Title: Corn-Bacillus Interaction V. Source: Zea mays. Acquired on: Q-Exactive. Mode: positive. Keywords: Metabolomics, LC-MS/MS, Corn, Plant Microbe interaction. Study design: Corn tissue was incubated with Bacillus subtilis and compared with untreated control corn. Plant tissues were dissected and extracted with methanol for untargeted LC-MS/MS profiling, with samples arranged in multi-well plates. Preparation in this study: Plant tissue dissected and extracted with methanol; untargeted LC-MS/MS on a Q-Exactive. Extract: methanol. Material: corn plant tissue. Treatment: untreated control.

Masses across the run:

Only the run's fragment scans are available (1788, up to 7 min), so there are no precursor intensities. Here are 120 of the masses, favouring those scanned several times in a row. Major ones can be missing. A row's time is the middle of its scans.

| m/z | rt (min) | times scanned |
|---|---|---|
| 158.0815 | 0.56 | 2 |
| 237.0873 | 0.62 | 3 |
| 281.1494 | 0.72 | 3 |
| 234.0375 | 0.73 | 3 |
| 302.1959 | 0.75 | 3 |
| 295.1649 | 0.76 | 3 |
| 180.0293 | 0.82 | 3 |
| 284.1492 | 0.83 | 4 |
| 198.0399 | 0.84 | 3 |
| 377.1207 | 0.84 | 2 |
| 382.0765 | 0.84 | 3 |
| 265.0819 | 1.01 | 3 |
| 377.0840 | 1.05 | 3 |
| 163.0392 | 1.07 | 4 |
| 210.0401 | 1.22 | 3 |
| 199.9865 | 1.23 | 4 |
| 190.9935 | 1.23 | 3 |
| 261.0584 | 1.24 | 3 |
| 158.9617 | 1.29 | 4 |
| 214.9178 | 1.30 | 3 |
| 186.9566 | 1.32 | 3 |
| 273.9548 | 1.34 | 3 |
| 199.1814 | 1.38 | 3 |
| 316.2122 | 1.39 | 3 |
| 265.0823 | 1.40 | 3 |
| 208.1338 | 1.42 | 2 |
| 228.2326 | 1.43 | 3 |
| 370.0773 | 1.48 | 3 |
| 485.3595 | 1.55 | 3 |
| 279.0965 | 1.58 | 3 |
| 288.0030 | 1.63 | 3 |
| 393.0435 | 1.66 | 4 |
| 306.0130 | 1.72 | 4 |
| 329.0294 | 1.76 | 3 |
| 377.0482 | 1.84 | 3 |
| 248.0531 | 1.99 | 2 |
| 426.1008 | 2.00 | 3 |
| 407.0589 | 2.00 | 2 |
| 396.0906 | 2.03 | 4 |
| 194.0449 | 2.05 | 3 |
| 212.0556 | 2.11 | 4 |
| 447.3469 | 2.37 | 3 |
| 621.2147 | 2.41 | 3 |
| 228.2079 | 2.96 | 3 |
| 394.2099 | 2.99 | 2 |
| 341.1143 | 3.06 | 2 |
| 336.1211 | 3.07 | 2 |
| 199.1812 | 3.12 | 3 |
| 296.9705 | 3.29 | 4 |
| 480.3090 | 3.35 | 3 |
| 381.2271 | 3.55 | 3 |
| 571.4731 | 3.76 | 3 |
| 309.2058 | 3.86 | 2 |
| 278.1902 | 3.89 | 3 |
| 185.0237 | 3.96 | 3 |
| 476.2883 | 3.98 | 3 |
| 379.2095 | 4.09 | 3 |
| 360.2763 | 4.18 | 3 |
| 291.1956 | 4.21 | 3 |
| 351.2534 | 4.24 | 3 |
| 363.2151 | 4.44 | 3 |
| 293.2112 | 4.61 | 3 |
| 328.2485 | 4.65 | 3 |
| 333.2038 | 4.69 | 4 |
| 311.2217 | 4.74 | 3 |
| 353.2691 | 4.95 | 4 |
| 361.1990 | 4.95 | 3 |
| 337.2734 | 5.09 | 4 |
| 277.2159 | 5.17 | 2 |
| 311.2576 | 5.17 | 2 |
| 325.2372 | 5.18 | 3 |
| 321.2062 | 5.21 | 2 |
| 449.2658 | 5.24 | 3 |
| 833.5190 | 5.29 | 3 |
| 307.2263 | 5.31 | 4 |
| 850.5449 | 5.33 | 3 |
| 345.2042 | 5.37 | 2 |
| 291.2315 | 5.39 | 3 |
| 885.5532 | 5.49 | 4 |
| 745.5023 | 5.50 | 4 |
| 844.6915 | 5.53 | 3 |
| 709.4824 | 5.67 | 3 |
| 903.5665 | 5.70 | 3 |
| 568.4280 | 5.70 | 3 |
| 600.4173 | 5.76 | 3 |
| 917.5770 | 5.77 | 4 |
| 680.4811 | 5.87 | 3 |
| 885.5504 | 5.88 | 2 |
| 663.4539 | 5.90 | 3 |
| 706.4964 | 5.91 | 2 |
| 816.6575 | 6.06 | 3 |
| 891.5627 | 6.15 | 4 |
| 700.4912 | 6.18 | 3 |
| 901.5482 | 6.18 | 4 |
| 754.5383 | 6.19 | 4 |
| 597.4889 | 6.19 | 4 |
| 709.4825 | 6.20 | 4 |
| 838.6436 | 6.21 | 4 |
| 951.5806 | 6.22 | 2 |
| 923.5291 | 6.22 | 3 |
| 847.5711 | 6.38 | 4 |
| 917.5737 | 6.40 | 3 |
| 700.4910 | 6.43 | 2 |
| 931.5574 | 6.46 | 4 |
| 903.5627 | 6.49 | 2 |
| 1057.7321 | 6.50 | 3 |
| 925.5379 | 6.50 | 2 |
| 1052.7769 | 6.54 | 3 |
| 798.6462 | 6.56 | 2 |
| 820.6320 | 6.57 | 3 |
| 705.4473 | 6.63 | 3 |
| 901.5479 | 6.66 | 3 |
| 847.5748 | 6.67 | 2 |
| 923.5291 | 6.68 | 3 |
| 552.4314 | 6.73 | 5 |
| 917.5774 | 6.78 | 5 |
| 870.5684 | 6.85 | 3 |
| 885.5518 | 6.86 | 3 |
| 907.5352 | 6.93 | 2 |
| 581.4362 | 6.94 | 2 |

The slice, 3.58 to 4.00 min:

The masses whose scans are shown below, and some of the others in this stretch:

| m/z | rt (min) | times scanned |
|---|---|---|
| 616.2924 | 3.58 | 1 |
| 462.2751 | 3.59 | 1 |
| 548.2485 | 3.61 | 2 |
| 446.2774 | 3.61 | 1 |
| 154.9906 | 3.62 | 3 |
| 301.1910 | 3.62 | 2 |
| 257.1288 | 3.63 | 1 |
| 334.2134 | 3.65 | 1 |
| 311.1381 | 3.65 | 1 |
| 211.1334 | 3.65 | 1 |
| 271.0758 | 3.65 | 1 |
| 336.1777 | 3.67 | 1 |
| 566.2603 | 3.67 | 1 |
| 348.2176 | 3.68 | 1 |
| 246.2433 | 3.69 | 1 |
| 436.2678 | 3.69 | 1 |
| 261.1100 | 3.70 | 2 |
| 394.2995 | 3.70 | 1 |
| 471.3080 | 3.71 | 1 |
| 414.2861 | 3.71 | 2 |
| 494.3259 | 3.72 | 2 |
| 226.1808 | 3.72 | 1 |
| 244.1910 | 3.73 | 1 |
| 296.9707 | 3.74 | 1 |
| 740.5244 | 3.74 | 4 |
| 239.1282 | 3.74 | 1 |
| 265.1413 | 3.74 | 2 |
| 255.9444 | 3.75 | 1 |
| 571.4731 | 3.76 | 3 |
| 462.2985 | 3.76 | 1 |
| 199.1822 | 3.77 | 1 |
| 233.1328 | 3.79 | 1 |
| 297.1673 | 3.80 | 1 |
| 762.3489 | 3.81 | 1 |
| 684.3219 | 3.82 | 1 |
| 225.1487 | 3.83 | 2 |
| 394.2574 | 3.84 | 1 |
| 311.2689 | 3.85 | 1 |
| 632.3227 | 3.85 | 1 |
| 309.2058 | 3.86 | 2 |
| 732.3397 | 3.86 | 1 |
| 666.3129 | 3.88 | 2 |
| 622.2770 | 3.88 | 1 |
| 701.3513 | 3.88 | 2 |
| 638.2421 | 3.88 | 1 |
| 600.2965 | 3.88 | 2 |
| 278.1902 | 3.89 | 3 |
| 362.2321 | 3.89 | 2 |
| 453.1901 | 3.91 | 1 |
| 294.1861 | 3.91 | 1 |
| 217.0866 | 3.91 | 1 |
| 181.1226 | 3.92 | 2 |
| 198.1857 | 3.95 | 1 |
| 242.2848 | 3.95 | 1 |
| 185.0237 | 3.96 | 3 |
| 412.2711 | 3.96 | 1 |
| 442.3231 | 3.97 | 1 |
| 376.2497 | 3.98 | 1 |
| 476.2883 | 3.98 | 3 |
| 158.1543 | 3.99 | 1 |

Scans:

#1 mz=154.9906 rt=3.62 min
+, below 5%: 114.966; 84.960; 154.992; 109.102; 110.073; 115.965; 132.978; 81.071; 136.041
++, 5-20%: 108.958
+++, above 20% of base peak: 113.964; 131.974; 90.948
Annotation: Likely inorganic or metal-containing ion.

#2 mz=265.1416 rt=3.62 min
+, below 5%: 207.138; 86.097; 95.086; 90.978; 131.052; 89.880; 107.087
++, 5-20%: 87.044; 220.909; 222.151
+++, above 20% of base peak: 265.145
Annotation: Small ions: 95.086 C7H11+, 87.044 C4H7O2+, 86.097 C5H12N+. Formula: undetermined. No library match.

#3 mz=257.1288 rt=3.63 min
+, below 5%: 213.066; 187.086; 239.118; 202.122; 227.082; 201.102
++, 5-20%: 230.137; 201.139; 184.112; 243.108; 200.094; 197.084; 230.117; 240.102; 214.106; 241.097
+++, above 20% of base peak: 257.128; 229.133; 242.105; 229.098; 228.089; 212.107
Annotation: Ion formula C15H17N2O2+; adduct and structure open.
Fragment ions: m/z 184.112 C13H14N+ loss of C2H3NO2 | m/z 187.086 C11H11N2O+ loss of C4H6O | m/z 200.094 C12H12N2O+• | m/z 201.102 C12H13N2O+ loss of C3H4O | m/z 201.139 C13H17N2+ loss of C2O2 | m/z 202.122 C13H16NO+ loss of C2HNO | m/z 212.107 C14H14NO+ loss of CH3NO | m/z 213.066 C12H9N2O2+ loss of C3H8 | m/z 227.082 C13H11N2O2+ loss of C2H6 | m/z 228.089 C13H12N2O2+• | m/z 229.098 C13H13N2O2+ loss of C2H4 | m/z 229.133 C14H17N2O+ loss of CO | m/z 230.117 C14H16NO2+ loss of HCN | m/z 239.118 C15H15N2O+ loss of H2O | m/z 240.102 C15H14NO2+ loss of NH3 | m/z 241.097 C14H13N2O2+ loss of CH4 | m/z 242.105 C14H14N2O2+• | m/z 257.128 C15H17N2O2+ (precursor)

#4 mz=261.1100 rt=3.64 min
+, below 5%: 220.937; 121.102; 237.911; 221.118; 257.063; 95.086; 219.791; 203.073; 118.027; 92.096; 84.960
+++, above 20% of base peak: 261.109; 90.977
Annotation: Likely inorganic or metal-containing ion.

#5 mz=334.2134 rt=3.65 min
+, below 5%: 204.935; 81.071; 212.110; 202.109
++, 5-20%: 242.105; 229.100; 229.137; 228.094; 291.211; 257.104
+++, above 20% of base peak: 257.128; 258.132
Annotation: Best ion formula, uncertain: C18H28N3O3+.
Fragment ions: m/z 257.128 C15H17N2O2+

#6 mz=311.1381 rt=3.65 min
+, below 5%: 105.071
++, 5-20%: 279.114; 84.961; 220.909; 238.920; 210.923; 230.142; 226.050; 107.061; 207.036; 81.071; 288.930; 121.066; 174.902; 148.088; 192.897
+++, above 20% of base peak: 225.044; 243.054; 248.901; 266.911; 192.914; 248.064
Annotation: Best ion formula, uncertain: C16H20N2NaO3+. Another ion of the same compound would help confirm this. Much of the strong signal is not assigned to this ion.

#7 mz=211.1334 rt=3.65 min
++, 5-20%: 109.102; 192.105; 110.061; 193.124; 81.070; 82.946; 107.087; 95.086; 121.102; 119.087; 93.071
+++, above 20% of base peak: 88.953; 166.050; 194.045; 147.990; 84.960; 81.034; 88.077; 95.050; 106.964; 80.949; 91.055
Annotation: Ion formula C12H19O3+; adduct and structure open. A better scan would help confirm this. Much of the strong signal is not assigned to this ion.

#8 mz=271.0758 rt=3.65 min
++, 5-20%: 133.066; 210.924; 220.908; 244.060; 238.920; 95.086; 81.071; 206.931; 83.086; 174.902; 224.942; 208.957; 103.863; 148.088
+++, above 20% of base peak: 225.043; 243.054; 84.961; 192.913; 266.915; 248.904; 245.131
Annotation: Likely siloxane background ion.

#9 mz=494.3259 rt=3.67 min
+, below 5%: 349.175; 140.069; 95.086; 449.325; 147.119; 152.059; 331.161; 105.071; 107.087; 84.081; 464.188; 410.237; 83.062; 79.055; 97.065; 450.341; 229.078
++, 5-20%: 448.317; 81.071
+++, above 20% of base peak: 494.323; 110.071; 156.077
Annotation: Small ions: 156.077 C6H10N3O2+, 105.071 C8H9+, 97.065 C6H9O+, 95.086 C7H11+, 84.081 C5H10N+, 81.071 C6H9+, 79.055 C6H7+. Formula: undetermined. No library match.

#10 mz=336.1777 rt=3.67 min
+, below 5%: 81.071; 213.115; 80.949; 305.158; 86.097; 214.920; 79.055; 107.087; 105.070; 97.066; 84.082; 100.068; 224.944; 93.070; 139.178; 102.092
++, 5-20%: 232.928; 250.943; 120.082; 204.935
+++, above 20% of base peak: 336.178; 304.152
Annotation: Best ion formula, uncertain: C16H27NNaO5+. Another ion of the same compound would help confirm this.

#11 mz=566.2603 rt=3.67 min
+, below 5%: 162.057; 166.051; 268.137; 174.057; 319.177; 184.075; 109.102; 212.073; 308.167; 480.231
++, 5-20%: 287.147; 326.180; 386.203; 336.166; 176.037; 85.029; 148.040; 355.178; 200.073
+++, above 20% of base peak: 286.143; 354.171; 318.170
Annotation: Best ion formula, uncertain: C28H40NO11+.
Fragment ions: m/z 85.029 C4H5O2+ | m/z 286.143 C17H20NO3+ | m/z 318.170 C18H24NO4+ | m/z 326.180 C13H28NO8+ | m/z 336.166 C14H26NO8+ | m/z 354.171 C21H24NO4+ | m/z 386.203 C15H32NO10+

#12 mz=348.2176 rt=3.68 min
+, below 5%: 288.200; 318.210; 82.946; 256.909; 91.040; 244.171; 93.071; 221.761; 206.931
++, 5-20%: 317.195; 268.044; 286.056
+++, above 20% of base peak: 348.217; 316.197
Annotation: Best ion formula, uncertain: C20H30NO4+.

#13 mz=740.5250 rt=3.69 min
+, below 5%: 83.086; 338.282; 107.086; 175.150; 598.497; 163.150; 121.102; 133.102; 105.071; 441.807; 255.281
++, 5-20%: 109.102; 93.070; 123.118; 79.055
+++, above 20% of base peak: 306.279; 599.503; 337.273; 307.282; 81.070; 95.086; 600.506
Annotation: Level 3: PE 36:4 | C41H74NO8P | [M+H]+.
Fragment ions: m/z 79.055 C6H7+ | m/z 81.070 C6H9+ | m/z 83.086 C6H11+ | m/z 93.070 C7H9+ | m/z 95.086 C7H11+ | m/z 107.086 C8H11+ | m/z 123.118 C9H15+ | m/z 306.279 C20H36NO+ | m/z 337.273 C21H37O3+ | m/z 338.282 C17H41NO3P+ | m/z 599.503 C39H67O4+

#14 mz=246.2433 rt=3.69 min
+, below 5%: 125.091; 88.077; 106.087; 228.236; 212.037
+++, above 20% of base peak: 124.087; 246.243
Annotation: Best ion formula, uncertain: C14H32NO2+. The call may need more than this one scan.

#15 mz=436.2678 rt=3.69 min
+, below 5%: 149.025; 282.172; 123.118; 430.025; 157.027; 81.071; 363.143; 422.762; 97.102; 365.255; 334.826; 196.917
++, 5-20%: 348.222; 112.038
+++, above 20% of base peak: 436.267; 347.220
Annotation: Ion C22H39NNaO6+, likely [M+Na]+ of C22H39NO6; structure open.
Fragment ions: m/z 282.172 C15H24NO4+ | m/z 347.220 C19H32NaO4+ loss of C3H7NO2 | m/z 436.267 C22H39NNaO6+ (precursor)

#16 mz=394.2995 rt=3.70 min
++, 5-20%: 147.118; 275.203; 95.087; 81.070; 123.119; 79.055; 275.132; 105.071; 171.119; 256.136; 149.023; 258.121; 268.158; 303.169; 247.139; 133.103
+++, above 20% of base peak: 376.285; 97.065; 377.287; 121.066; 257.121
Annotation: Small ions: 81.070 C6H9+, 79.055 C6H7+. Formula: undetermined. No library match.

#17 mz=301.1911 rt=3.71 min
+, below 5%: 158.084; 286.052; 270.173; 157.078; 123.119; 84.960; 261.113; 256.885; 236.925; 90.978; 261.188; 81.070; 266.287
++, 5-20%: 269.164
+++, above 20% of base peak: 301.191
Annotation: Ion C18H25N2O2+, likely [M+H]+ of C18H24N2O2; structure open. A better scan would help confirm this.
Fragment ions: m/z 81.070 C6H9+ | m/z 158.084 C10H10N2+• | m/z 269.164 C17H21N2O+ loss of CH4O | m/z 270.173 C17H22N2O+• | m/z 301.191 C18H25N2O2+ (precursor)

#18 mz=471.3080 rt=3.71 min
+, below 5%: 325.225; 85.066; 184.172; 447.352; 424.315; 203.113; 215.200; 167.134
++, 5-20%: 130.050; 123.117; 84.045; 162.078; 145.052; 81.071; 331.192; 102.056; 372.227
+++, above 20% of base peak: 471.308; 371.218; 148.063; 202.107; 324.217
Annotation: Best ion formula, uncertain: C24H43N2O7+. A better scan would help confirm this.
Fragment ions: m/z 81.071 C6H9+ | m/z 84.045 C4H6NO+ | m/z 85.066 C5H9O+ | m/z 123.117 C9H15+ | m/z 130.050 C5H8NO3+ | m/z 145.052 C9H7NO+• | m/z 148.063 C8H8N2O+• | m/z 162.078 C9H10N2O+• | m/z 202.107 C9H16NO4+ | m/z 215.200 C13H27O2+ | m/z 324.217 C18H30NO4+ | m/z 325.225 C18H31NO4+• | m/z 371.218 C18H31N2O6+ | m/z 372.227 C18H32N2O6+• | m/z 471.308 C24H43N2O7+ (precursor)

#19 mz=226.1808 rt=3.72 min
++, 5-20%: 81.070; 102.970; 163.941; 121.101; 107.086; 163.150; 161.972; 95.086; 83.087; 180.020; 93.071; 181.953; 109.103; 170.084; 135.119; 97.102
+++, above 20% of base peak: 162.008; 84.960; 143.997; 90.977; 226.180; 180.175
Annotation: Ion formula C13H24NO2+; adduct and structure open. A better scan would help confirm this. Much of the strong signal is not assigned to this ion.

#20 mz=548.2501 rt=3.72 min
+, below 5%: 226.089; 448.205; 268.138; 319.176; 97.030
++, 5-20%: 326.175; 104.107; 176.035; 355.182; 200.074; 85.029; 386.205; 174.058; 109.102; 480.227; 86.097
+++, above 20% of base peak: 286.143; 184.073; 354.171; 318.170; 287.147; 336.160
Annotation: Small ions: 104.107 C5H14NO+, 86.097 C5H12N+. Formula: undetermined. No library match.

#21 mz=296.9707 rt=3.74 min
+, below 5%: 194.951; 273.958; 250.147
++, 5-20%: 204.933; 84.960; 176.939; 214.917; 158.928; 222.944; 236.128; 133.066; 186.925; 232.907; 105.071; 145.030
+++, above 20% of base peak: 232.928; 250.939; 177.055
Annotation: Likely inorganic or metal-containing ion.

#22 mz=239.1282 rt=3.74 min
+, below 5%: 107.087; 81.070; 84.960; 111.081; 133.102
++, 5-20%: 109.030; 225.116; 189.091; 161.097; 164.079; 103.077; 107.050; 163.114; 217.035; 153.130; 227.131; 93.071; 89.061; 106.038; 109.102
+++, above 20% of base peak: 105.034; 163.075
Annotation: Ion C13H19O4+, likely [M+H]+ of C13H18O4; structure open.
Ranked candidates for C13H18O4 [M+H]+: 1-(2-hydroxypropoxy)propan-2-yl benzoate, CC(O)COCC(C)OC(=O)c1ccccc1 15% | 2-propan-2-yloxyethoxymethyl benzoate, CC(C)OCCOCOC(=O)c1ccccc1 4% | not listed 81%
Fragment ions: m/z 81.070 C6H9+ | m/z 89.061 C4H9O2+ | m/z 93.071 C7H9+ | m/z 105.034 C7H5O+ | m/z 107.087 C8H11+ | m/z 109.102 C8H13+ | m/z 111.081 C7H11O+ | m/z 161.097 C11H13O+ loss of C2H6O3 | m/z 163.075 C10H11O2+ loss of C3H8O2 | m/z 189.091 C12H13O2+

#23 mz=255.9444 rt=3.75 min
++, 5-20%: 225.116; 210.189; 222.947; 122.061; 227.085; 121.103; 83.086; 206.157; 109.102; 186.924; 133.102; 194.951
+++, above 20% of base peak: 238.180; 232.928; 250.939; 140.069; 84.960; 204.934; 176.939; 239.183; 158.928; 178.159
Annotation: Likely inorganic or metal-containing ion. A better scan would help confirm this.

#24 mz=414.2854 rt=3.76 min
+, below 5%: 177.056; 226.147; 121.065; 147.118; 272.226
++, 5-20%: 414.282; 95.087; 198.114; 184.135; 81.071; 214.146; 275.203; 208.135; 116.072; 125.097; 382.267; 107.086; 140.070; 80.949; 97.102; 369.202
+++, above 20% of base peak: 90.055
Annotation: Elutes with scan 15, and the two masses fit one molecule, C22H39NO6, as [M+Na]+ there and [M+H]+ here. That would make the ion C22H40NO6+.
Fragment ions: m/z 81.071 C6H9+ | m/z 90.055 C3H8NO2+ | m/z 97.102 C7H13+ | m/z 107.086 C8H11+ | m/z 116.072 C5H10NO2+ | m/z 121.065 C8H9O+ | m/z 140.070 C7H10NO2+ | m/z 414.282 C22H40NO6+ (precursor)

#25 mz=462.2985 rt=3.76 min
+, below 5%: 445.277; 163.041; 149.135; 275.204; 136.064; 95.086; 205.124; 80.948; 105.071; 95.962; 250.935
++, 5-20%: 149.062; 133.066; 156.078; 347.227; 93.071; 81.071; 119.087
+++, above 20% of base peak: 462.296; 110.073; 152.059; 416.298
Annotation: Small ions: 105.071 C8H9+, 95.086 C7H11+, 93.071 C7H9+, 81.071 C6H9+. Formula: undetermined. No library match.

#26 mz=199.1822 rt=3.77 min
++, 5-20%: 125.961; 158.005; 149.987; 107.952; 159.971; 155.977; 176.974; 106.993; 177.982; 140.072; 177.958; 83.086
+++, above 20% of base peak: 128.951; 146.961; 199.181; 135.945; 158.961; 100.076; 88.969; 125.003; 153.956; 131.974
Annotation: Small ions: 83.086 C6H11+. Formula: undetermined. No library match.

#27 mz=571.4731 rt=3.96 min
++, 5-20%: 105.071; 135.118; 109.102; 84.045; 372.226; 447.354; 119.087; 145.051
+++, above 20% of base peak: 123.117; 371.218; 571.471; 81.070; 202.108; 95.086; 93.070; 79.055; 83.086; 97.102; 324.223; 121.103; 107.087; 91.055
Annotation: Small ions: 123.117 C9H15+, 109.102 C8H13+, 105.071 C8H9+, 95.086 C7H11+, 93.070 C7H9+, 91.055 C7H7+, 84.045 C4H6NO+, 83.086 C6H11+, 81.070 C6H9+, 79.055 C6H7+. Formula: undetermined. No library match.

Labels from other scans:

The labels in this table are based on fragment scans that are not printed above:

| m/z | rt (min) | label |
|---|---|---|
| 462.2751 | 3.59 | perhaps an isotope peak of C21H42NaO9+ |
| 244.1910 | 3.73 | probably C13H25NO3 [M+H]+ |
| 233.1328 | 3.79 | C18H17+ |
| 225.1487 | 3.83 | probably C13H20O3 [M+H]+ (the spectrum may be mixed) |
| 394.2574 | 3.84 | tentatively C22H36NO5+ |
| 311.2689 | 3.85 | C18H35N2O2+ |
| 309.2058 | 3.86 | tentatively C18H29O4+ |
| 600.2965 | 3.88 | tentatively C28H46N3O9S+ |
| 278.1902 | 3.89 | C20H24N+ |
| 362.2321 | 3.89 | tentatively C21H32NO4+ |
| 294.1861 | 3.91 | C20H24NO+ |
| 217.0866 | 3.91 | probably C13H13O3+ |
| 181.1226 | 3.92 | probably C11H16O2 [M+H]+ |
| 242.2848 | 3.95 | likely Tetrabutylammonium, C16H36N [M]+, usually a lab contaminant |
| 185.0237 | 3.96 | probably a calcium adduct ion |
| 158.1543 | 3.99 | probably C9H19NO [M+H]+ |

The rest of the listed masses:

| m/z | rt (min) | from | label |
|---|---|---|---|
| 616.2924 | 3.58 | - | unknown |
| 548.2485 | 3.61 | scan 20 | unknown |
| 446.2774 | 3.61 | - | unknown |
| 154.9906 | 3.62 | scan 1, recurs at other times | probably an inorganic or metal-containing ion (perhaps background, or a peak's tail) |
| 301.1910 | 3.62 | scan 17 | probably C18H24N2O2 [M+H]+ |
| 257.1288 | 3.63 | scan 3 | C15H17N2O2+ |
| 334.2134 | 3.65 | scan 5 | tentatively C18H28N3O3+ |
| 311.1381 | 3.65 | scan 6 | tentatively C16H20N2NaO3+ (the spectrum may be mixed) |
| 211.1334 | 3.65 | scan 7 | probably C12H19O3+ (the spectrum may be mixed) |
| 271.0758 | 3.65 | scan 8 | probably a siloxane background ion |
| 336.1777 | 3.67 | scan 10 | tentatively C16H27NNaO5+ |
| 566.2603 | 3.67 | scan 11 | tentatively C28H40NO11+ |
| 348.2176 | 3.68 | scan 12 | tentatively C20H30NO4+ |
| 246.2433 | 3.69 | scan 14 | tentatively C14H32NO2+ |
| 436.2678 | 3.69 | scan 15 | probably C22H39NO6 [M+Na]+ |
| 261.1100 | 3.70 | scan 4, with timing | probably [M+Na]+ of the molecule that gives 239.1282 (C13H18O4) |
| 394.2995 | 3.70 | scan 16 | unknown |
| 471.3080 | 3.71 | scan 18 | tentatively C24H43N2O7+ |
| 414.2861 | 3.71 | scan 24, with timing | probably [M+H]+ of the molecule that gives 436.2678 (C22H39NO6) |
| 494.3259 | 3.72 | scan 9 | unknown |
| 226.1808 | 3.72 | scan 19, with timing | probably [M+H-H2O]+ of the molecule that gives 244.1910 (C13H25NO3) |
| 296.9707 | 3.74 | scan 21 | probably an inorganic or metal-containing ion |
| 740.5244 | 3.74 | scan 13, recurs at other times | PE 36:4, C41H74NO8P [M+H]+ (perhaps background, or a peak's tail) |
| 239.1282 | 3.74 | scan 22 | probably C13H18O4 [M+H]+ |
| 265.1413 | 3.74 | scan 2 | unknown |
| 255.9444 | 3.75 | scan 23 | probably an inorganic or metal-containing ion |
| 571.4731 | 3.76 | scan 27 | unknown |
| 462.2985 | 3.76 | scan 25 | unknown |
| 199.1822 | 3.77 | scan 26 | unknown |
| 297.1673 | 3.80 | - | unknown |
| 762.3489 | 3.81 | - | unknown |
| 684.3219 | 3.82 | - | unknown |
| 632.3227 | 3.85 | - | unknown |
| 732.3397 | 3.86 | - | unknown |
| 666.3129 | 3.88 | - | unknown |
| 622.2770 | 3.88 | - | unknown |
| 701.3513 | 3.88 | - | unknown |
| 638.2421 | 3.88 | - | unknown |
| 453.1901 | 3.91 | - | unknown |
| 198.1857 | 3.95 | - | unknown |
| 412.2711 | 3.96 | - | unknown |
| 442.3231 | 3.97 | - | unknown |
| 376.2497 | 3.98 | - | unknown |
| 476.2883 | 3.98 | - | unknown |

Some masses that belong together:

- At 3.69 min, 2 masses probably come from one molecule, C22H39NO6: 436.2678 [M+Na]+ and 414.2861 [M+H]+.
- At 3.73 min, 2 masses probably come from one molecule, C13H25NO3: 244.1910 [M+H]+ and 226.1808 [M+H-H2O]+.
- At 3.74 min, 2 masses probably come from one molecule, C13H18O4: 239.1282 [M+H]+ and 261.1100 [M+Na]+.